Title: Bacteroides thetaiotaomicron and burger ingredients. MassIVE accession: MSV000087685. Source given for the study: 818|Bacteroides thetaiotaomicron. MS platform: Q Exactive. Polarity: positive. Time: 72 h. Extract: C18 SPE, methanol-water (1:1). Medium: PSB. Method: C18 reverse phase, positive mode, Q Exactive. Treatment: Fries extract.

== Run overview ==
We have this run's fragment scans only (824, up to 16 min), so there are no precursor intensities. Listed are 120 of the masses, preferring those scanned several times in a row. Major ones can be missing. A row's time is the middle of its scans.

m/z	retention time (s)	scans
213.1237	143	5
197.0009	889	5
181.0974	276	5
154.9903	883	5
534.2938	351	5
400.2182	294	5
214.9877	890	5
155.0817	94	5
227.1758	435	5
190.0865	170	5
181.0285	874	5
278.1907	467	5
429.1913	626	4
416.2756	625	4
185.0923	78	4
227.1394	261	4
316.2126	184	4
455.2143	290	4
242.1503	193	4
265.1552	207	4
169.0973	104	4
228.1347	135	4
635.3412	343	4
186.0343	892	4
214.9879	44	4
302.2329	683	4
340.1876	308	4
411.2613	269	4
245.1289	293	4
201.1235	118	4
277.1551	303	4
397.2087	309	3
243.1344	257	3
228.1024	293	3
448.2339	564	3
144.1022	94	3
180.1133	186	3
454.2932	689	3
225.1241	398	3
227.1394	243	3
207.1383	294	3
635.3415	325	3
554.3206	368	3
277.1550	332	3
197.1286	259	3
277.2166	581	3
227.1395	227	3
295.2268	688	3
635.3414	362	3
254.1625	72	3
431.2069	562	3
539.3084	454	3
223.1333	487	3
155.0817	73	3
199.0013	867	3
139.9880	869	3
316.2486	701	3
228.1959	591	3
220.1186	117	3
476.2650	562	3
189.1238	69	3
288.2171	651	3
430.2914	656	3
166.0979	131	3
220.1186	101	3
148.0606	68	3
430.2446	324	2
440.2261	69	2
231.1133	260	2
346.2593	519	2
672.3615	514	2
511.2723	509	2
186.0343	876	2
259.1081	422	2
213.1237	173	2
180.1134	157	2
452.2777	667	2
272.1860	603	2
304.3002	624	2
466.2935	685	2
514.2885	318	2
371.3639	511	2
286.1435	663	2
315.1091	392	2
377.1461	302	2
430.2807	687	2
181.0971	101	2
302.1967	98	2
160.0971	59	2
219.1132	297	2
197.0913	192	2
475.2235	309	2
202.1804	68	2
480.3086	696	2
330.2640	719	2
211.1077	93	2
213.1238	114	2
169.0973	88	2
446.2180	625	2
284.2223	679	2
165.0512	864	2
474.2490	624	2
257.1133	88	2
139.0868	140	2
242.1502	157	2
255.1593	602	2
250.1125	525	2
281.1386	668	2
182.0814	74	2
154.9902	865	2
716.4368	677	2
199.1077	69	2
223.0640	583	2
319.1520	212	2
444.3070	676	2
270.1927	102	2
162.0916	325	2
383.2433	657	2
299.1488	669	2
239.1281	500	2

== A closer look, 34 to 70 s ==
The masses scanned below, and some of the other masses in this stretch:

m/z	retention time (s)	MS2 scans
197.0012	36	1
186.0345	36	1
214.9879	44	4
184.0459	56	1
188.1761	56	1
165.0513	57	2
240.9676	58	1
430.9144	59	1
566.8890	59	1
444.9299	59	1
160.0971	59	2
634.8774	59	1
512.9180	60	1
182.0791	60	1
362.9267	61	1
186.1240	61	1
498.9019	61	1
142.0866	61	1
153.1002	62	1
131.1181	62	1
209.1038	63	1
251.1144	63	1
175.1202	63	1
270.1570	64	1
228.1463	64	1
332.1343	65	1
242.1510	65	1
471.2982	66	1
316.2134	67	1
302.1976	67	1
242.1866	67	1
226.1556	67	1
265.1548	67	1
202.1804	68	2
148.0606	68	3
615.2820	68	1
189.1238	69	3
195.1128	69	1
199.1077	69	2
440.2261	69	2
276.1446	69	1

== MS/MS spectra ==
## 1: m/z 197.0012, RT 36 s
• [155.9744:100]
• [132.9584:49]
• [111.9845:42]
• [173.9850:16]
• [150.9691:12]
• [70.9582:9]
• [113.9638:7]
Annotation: Reads as inorganic or metal-containing ion. (p = 0.80)

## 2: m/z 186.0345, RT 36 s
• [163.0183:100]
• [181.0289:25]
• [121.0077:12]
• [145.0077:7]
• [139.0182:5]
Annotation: Reads as metal adduct ion. (p = 0.63)

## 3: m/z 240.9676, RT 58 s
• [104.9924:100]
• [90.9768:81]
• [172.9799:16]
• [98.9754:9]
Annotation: Likely salt cluster ion: C4H5O6Na4+. (p = 0.97)

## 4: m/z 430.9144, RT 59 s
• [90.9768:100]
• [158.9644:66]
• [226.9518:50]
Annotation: Reads as salt cluster ion. (p = 0.84)

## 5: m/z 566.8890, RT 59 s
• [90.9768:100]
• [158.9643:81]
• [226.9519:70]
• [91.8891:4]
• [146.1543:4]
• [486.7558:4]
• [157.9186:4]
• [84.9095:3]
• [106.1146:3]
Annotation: Reads as salt cluster ion. (p = 0.80)

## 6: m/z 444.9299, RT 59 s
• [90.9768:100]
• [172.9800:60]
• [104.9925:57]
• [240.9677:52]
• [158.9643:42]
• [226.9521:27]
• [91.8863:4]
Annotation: Reads as inorganic or metal-containing ion. (p = 0.80)

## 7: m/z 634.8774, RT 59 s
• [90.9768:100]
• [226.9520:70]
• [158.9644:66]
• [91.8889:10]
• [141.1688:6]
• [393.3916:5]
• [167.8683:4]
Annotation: Reads as salt cluster ion. (p = 0.80)

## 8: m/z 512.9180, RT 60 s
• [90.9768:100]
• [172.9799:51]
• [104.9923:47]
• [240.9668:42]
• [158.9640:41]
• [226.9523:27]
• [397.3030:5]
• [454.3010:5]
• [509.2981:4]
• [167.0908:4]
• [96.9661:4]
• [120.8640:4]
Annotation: Reads as inorganic or metal-containing ion. (p = 0.80)

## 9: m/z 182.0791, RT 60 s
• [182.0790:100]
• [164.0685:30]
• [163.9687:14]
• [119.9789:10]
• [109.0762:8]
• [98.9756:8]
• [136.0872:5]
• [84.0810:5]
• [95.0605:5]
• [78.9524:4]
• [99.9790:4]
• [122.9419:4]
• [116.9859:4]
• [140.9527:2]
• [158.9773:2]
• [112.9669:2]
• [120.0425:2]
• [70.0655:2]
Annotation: Composition C7H13NNaO3+; not identified further. This ion alone may not settle the call.

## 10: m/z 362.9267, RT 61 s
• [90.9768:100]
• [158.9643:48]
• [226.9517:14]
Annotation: Reads as salt cluster ion. (p = 0.94)

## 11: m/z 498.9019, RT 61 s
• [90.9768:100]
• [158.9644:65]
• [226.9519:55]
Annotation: Reads as salt cluster ion. (p = 0.96)

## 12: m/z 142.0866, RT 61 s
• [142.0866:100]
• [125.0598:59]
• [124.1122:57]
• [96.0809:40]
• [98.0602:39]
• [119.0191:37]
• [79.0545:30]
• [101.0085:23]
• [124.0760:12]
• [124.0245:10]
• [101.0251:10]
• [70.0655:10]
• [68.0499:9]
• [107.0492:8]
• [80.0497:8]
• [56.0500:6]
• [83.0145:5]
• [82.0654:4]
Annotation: Composition C7H12NO2+; not identified further. (p = 0.99).
Candidates for C7H11NO2 [M+H]+, with the chance of each: 0.25 Icofungipen, C=C1CC(N)C(C(=O)O)C1; 0.75 other
Peak assignments: 56.0500 C3H6N+ (C4H6O2 lost); 68.0499 C4H6N+ (C3H6O2 lost); 70.0655 C4H8N+ (C3H4O2 lost); 79.0545 C6H7+ (CH5NO2 lost); 80.0497 C5H6N+ (C2H6O2 lost); 82.0654 C5H8N+ (C2H4O2 lost); 96.0809 C6H10N+ (CH2O2 lost); 98.0602 C5H8NO+ (C2H4O lost); 107.0492 C7H7O+ (H2O + NH3 lost); 124.0760 C7H10NO+ (H2O lost); 125.0598 C7H9O2+ (NH3 lost); 142.0866 C7H12NO2+ (precursor)

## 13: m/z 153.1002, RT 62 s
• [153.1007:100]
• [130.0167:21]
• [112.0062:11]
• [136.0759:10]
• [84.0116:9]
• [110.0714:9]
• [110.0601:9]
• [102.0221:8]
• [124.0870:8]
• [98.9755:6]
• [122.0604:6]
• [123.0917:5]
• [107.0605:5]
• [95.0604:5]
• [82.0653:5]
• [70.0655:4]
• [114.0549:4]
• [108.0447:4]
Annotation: Composition C6H14N2NaO+; not identified further. This ion alone may not settle the call.

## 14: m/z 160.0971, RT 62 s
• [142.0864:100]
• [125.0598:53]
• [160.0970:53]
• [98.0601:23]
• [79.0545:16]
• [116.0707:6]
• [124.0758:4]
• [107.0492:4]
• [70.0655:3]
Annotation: Composition C7H14NO3+; not identified further. (p = 0.99).
Peak assignments: 79.0545 C6H7+; 98.0601 C5H8NO+ (C2H6O2 lost); 107.0492 C7H7O+ (2 H2O + NH3 lost); 116.0707 C5H10NO2+ (C2H4O lost); 124.0758 C7H10NO+ (2 H2O lost); 125.0598 C7H9O2+ (H2O + NH3 lost); 142.0864 C7H12NO2+ (H2O lost); 160.0970 C7H14NO3+ (precursor)

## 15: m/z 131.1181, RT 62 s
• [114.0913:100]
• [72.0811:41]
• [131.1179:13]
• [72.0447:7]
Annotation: C6H14N2O, seen as [M+H]+; assigned to N-acetylputrescine, CC(=O)NCCCCN. (p = 1.00). Class: Carboximidic acids and derivatives.
Candidates for C6H14N2O [M+H]+, with the chance of each: 1.00 N-acetylputrescine, CC(=O)NCCCCN; 0.00 other
Peak assignments: 72.0447 C3H6NO+ (C3H9N lost); 72.0811 C4H10N+ (*CCCCN); 114.0913 C6H12NO+ (NH3 lost); 131.1179 C6H15N2O+ (precursor)

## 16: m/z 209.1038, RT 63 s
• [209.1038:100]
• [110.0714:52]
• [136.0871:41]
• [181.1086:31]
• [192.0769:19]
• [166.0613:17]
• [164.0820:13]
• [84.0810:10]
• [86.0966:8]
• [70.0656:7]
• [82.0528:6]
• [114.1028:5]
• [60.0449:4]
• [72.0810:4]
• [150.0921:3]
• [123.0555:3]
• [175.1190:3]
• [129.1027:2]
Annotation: Composition C9H13N4O2+; not identified further. (p = 1.00). Class: Carboxylic acids and derivatives.
Peak assignments: 60.0449 C2H6NO+; 70.0656 C4H8N+; 72.0810 C4H10N+; 84.0810 C5H10N+; 110.0714 C5H8N3+ (C4H5NO2 lost); 123.0555 C6H7N2O+ (C3H6N2O lost); 136.0871 C7H10N3+ (C2H3NO2 lost); 164.0820 C8H10N3O+ (CH3NO lost); 166.0613 C7H8N3O2+ (C2H5N lost); 181.1086 C8H13N4O+ (CO lost); 192.0769 C9H10N3O2+ (NH3 lost); 209.1038 C9H13N4O2+ (precursor)

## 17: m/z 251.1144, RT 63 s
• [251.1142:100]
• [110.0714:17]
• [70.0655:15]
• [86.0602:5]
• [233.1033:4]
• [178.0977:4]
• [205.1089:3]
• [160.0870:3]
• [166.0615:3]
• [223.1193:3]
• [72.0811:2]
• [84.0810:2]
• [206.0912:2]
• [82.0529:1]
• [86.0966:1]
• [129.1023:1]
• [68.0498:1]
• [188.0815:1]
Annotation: Composition C11H15N4O3+; not identified further. (p = 1.00). Class: Carboxylic acids and derivatives.
Peak assignments: 68.0498 C4H6N+; 70.0655 C4H8N+; 72.0811 C4H10N+; 84.0810 C5H10N+; 86.0602 C4H8NO+; 86.0966 C5H12N+; 110.0714 C5H8N3+; 160.0870 C9H10N3+ (C2H5NO3 lost); 166.0615 C7H8N3O2+ (C4H7NO lost); 178.0977 C9H12N3O+ (C2H3NO2 lost); 188.0815 C10H10N3O+ (CH5NO2 lost); 205.1089 C10H13N4O+ (CH2O2 lost); 223.1193 C10H15N4O2+ (CO lost); 233.1033 C11H13N4O2+ (H2O lost); 251.1142 C11H15N4O3+ (precursor)

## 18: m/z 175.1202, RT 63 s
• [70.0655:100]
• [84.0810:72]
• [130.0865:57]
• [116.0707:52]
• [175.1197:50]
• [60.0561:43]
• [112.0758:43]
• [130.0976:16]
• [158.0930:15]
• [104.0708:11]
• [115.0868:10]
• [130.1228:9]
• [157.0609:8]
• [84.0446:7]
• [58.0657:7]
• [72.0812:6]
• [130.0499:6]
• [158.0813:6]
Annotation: C6H14N4O2, seen as [M+H]+; assigned to Arginine, NC(N)=NCCCC(N)C(=O)O. (p = 0.90). Class: Carboxylic acids and derivatives.
Candidates for C6H14N4O2 [M+H]+, with the chance of each: 0.90 Arginine, NC(N)=NCCCC(N)C(=O)O; 0.10 other
Peak assignments: 58.0657 C3H8N+; 70.0655 C4H8N+; 72.0812 C4H10N+; 84.0446 C4H6NO+ (C2H9N3O lost); 84.0810 C5H10N+ (CH5N3O2 lost); 104.0708 C4H10NO2+ (*CCC(N)C(=O)O); 115.0868 C5H11N2O+ (CH4N2O lost); 116.0707 C5H10NO2+ (*CCCC(N)C(=O)O); 130.0976 C5H12N3O+ (CH3NO lost); 158.0930 C6H12N3O2+ (NH3 lost); 175.1197 C6H15N4O2+ (precursor)

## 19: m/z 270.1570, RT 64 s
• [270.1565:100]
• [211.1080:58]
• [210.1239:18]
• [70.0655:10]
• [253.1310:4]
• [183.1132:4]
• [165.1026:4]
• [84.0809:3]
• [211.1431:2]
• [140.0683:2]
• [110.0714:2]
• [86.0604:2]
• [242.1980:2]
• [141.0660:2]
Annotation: C11H20N5O3+; most likely C11H19N5O3 as [M+H]+. No structure assigned. (p = 0.96).
Peak assignments: 70.0655 C4H8N+; 84.0809 C5H10N+; 165.1026 C9H13N2O+; 183.1132 C9H15N2O2+ (C2H5N3O lost); 210.1239 C10H16N3O2+ (CH4N2O lost); 211.1080 C10H15N2O3+ (CH5N3 lost); 270.1565 C11H20N5O3+ (precursor)

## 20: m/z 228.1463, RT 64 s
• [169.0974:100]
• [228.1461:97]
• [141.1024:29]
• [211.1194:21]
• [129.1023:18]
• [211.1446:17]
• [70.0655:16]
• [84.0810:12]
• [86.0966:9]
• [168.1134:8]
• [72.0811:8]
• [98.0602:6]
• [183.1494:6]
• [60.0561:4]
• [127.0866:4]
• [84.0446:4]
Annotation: C9H18N5O2+; most likely C9H17N5O2 as [M+H]+. No structure assigned. (p = 0.93).
Candidates for C9H17N5O2 [M+H]+, with the chance of each: 0.13 CC1NC(=O)C(CCCNC(=N)N)NC1=O (in silico); 0.87 other
Peak assignments: 70.0655 C4H8N+; 72.0811 C4H10N+; 84.0810 C5H10N+; 86.0966 C5H12N+; 98.0602 C5H8NO+; 127.0866 C6H11N2O+; 129.1023 C6H13N2O+ (C3H5N3O lost); 141.1024 C7H13N2O+ (C2H5N3O lost); 168.1134 C8H14N3O+ (CH4N2O lost); 169.0974 C8H13N2O2+ (CH5N3 lost); 211.1194 C9H15N4O2+ (NH3 lost); 228.1461 C9H18N5O2+ (precursor)

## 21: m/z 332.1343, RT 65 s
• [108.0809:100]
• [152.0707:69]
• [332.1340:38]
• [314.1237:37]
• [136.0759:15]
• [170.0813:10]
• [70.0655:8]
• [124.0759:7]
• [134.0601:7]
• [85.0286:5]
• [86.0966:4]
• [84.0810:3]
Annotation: Composition C14H22NO8+; not identified further. (p = 1.00). Class: Pyridines and derivatives.
Peak assignments: 70.0655 C4H8N+; 85.0286 C4H5O2+; 86.0966 C5H12N+; 108.0809 C7H10N+; 124.0759 C7H10NO+; 134.0601 C8H8NO+; 136.0759 C8H10NO+; 152.0707 C8H10NO2+; 170.0813 C8H12NO3+; 314.1237 C14H20NO7+ (H2O lost); 332.1340 C14H22NO8+ (precursor)

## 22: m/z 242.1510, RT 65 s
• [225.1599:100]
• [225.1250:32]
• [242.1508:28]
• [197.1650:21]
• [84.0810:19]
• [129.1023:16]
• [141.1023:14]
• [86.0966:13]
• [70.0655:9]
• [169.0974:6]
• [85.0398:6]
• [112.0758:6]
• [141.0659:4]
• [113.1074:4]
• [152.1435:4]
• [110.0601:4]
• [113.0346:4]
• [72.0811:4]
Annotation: C11H20N3O3+; most likely C11H19N3O3 as [M+H]+. No structure assigned.

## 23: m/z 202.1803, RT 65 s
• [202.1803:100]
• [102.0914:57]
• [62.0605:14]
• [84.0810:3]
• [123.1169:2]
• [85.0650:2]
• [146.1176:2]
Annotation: Level 2: 4-Hydroxy-1-(2-hydroxyethyl)-2,2,6,6-tetramethylpiperidine | C11H23NO2 | [M+H]+ | C(O)CN1C(C)(C)CC(O)CC1(C)C No standard was run, so an isomer is possible.
Peak assignments: 62.0605 C2H8NO+; 84.0810 C5H10N+ tetrahydropyridinium (piperidine type); 85.0650 C5H9O+; 102.0914 C5H12NO+; 123.1169 C9H15+; 146.1176 C7H16NO2+ (C4H8 lost); 202.1803 C11H24NO2+ (precursor)

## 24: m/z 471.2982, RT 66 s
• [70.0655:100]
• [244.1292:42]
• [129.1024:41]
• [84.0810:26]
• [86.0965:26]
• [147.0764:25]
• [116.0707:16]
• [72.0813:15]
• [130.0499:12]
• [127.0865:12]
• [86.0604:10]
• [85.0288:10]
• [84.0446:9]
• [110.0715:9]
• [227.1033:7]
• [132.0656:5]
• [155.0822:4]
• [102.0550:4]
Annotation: By mass alone: 147.0764 C5H11N2O3+, 130.0499 C5H8NO3+, 129.1024 C6H13N2O+, 127.0865 C6H11N2O+, 116.0707 C5H10NO2+, 110.0715 C5H8N3+, 86.0965 C5H12N+, 86.0604 C4H8NO+, 85.0288 C4H5O2+, 84.0810 C5H10N+, 84.0446 C4H6NO+, 72.0813 C4H10N+, 70.0655 C4H8N+. Possible markers: 86.0965 (leucine or isoleucine immonium), 84.0810 (lysine or pipecolate immonium), 70.0655 (proline immonium).

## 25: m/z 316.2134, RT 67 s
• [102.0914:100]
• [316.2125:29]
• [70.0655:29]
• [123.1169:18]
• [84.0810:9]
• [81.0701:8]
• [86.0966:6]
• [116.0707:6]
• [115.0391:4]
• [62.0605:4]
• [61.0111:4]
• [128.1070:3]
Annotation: C16H30NO5+; most likely C16H29NO5 as [M+H]+. No structure assigned. (p = 0.96). Class: Fatty Acyls.
Candidates for C16H29NO5 [M+H]+, with the chance of each: 0.10 COC(=O)CCC(=O)OCCN1C(C)(C)CC(O)CC1(C)C; 0.04 CC1(C)CC(OC(=O)CCCC(=O)O)CC(C)(C)N1CCO (in silico); 0.04 COC(=O)CCC(=O)OC1CC(C)(C)N(CCO)C(C)(C)C1 (in silico); 0.82 other
Peak assignments: 62.0605 C2H8NO+; 70.0655 C4H8N+; 81.0701 C6H9+; 84.0810 C5H10N+; 86.0966 C5H12N+; 102.0914 C5H12NO+; 115.0391 C5H7O3+; 116.0707 C5H10NO2+; 123.1169 C9H15+; 316.2125 C16H30NO5+ (precursor)

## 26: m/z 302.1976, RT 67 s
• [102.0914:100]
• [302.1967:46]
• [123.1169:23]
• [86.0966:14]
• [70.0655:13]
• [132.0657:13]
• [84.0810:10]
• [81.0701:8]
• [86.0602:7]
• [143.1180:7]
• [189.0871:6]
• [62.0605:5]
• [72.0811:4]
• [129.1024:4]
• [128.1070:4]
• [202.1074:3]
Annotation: C15H28NO5+; most likely C15H27NO5 as [M+H]+. No structure assigned. A better scan would help confirm this. (p = 0.73).
Candidates for C15H27NO5 [M+H]+, with the chance of each: 0.46 CC1(C)CC(OC(=O)CCC(=O)O)CC(C)(C)N1CCO; 0.03 CC1(C)CC(O)CC(C)(C)N1CCOC(=O)CCC(=O)O; 0.03 CCON1C(C)(C)CC(OC(=O)CCC(=O)O)CC1(C)C; 0.48 other
Peak assignments: 62.0605 C2H8NO+; 70.0655 C4H8N+; 72.0811 C4H10N+; 81.0701 C6H9+; 84.0810 C5H10N+; 86.0602 C4H8NO+; 86.0966 C5H12N+; 102.0914 C5H12NO+; 123.1169 C9H15+; 132.0657 C5H10NO3+; 302.1967 C15H28NO5+ (precursor)

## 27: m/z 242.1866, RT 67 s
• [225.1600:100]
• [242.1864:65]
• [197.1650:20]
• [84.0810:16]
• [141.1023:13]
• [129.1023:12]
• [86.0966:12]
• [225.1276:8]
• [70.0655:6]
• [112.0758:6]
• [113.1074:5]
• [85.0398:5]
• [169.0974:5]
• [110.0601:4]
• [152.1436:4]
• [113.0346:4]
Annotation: C12H24N3O2+; most likely C12H23N3O2 as [M+H]+. No structure assigned. (p = 0.74).
Candidates for C12H23N3O2 [M+H]+, with the chance of each: 0.40 3-(4-aminobutyl)-6-(2-methylpropyl)piperazine-2,5-dione, CC(C)CC1NC(=O)C(CCCCN)NC1=O; 0.10 3-(4-aminobutyl)-6-[(2S)-butan-2-yl]piperazine-2,5-dione, CCC(C)C1NC(=O)C(CCCCN)NC1=O (in silico); 0.50 other
Peak assignments: 70.0655 C4H8N+; 84.0810 C5H10N+; 85.0398 C3H5N2O+; 86.0966 C5H12N+; 110.0601 C6H8NO+; 112.0758 C6H10NO+; 113.1074 C6H13N2+; 129.1023 C6H13N2O+; 141.1023 C7H13N2O+; 169.0974 C8H13N2O2+ (C4H11N lost); 197.1650 C11H21N2O+ (CH3NO lost); 225.1600 C12H21N2O2+ (NH3 lost); 242.1864 C12H24N3O2+ (precursor)

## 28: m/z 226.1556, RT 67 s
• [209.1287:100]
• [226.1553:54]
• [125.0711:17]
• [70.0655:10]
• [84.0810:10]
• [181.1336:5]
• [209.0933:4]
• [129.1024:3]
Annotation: C11H20N3O2+; most likely C11H19N3O2 as [M+H]+. No structure assigned. (p = 0.80). Class: Carboxylic acids and derivatives.
Peak assignments: 70.0655 C4H8N+; 84.0810 C5H10N+; 125.0711 C6H9N2O+; 181.1336 C10H17N2O+ (CH3NO lost); 209.1287 C11H17N2O2+ (NH3 lost); 226.1553 C11H20N3O2+ (precursor)

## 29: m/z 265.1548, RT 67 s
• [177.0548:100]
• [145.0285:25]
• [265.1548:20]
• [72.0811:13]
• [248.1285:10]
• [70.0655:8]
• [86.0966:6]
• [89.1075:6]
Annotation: [M+H]+ of Feruloylputrescine (C14H20N2O3); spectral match. COc1cc(C=CC(=O)NCCCCN)ccc1O A positional isomer or stereoisomer could give the same spectrum.
Peak assignments: 72.0811 C4H10N+ (*CCCCN); 89.1075 C4H13N2+ (*NCCCCN); 145.0285 C9H5O2+; 177.0548 C10H9O3+ feruloyl acylium; 248.1285 C14H18NO3+ (NH3 lost); 265.1548 C14H21N2O3+ (precursor)

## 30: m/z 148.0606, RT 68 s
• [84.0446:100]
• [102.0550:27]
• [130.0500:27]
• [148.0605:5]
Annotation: Putatively glutamic acid (C5H9NO4, [M+H]+): O=C(O)CCC(N)C(=O)O. Class: Organic acids and derivatives / Carboxylic acids and derivatives.
Peak assignments: 84.0446 C4H6NO+ (CH2O2 + H2O lost); 102.0550 C4H8NO2+ (CH2O2 lost); 130.0500 C5H8NO3+ (H2O lost); 148.0605 C5H10NO4+ (precursor)

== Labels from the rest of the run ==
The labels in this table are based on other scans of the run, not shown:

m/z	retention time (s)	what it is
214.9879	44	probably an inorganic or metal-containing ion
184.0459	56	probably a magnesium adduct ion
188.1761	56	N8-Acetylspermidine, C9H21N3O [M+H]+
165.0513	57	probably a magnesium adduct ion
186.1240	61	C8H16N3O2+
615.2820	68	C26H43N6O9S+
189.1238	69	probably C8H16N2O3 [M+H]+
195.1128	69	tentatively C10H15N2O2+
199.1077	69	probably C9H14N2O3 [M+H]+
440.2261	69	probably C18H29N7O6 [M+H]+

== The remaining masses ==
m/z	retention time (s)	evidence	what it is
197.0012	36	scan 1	probably an inorganic or metal-containing ion
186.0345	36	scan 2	probably a metal adduct ion
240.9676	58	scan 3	probably a salt cluster ion
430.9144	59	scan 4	probably a salt cluster ion
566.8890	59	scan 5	probably a salt cluster ion
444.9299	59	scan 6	probably an inorganic or metal-containing ion
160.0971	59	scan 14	C7H14NO3+
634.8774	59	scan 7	probably a salt cluster ion
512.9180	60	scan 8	probably an inorganic or metal-containing ion
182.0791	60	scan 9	probably C7H13NNaO3+
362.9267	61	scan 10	probably a salt cluster ion
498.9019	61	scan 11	probably a salt cluster ion
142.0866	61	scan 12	C7H12NO2+
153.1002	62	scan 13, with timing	probably [M+Na]+ of the molecule that gives 131.1181 (N-acetylputrescine)
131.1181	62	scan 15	N-acetylputrescine, C6H14N2O [M+H]+
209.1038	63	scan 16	C9H13N4O2+
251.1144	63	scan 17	C11H15N4O3+
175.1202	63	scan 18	Arginine, C6H14N4O2 [M+H]+
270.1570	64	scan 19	probably C11H19N5O3 [M+H]+
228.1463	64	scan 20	probably C9H17N5O2 [M+H]+
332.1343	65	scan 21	C14H22NO8+
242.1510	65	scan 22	probably C11H19N3O3 [M+H]+
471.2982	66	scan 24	unlabelled
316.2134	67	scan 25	probably C16H29NO5 [M+H]+
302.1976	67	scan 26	probably C15H27NO5 [M+H]+
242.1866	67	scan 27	probably C12H23N3O2 [M+H]+
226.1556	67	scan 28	probably C11H19N3O2 [M+H]+
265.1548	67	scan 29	putatively Feruloylputrescine, C14H20N2O3 [M+H]+
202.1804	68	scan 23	putatively 4-Hydroxy-1-(2-hydroxyethyl)-2,2,6,6-tetramethylpiperidine, C11H23NO2 [M+H]+, usually a lab contaminant
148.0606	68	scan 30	putatively glutamic acid, C5H9NO4 [M+H]+
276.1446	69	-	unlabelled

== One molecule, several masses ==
- At 62 s, 2 masses probably come from one molecule, N-acetylputrescine (C6H14N2O): 131.1181 [M+H]+ and 153.1002 [M+Na]+.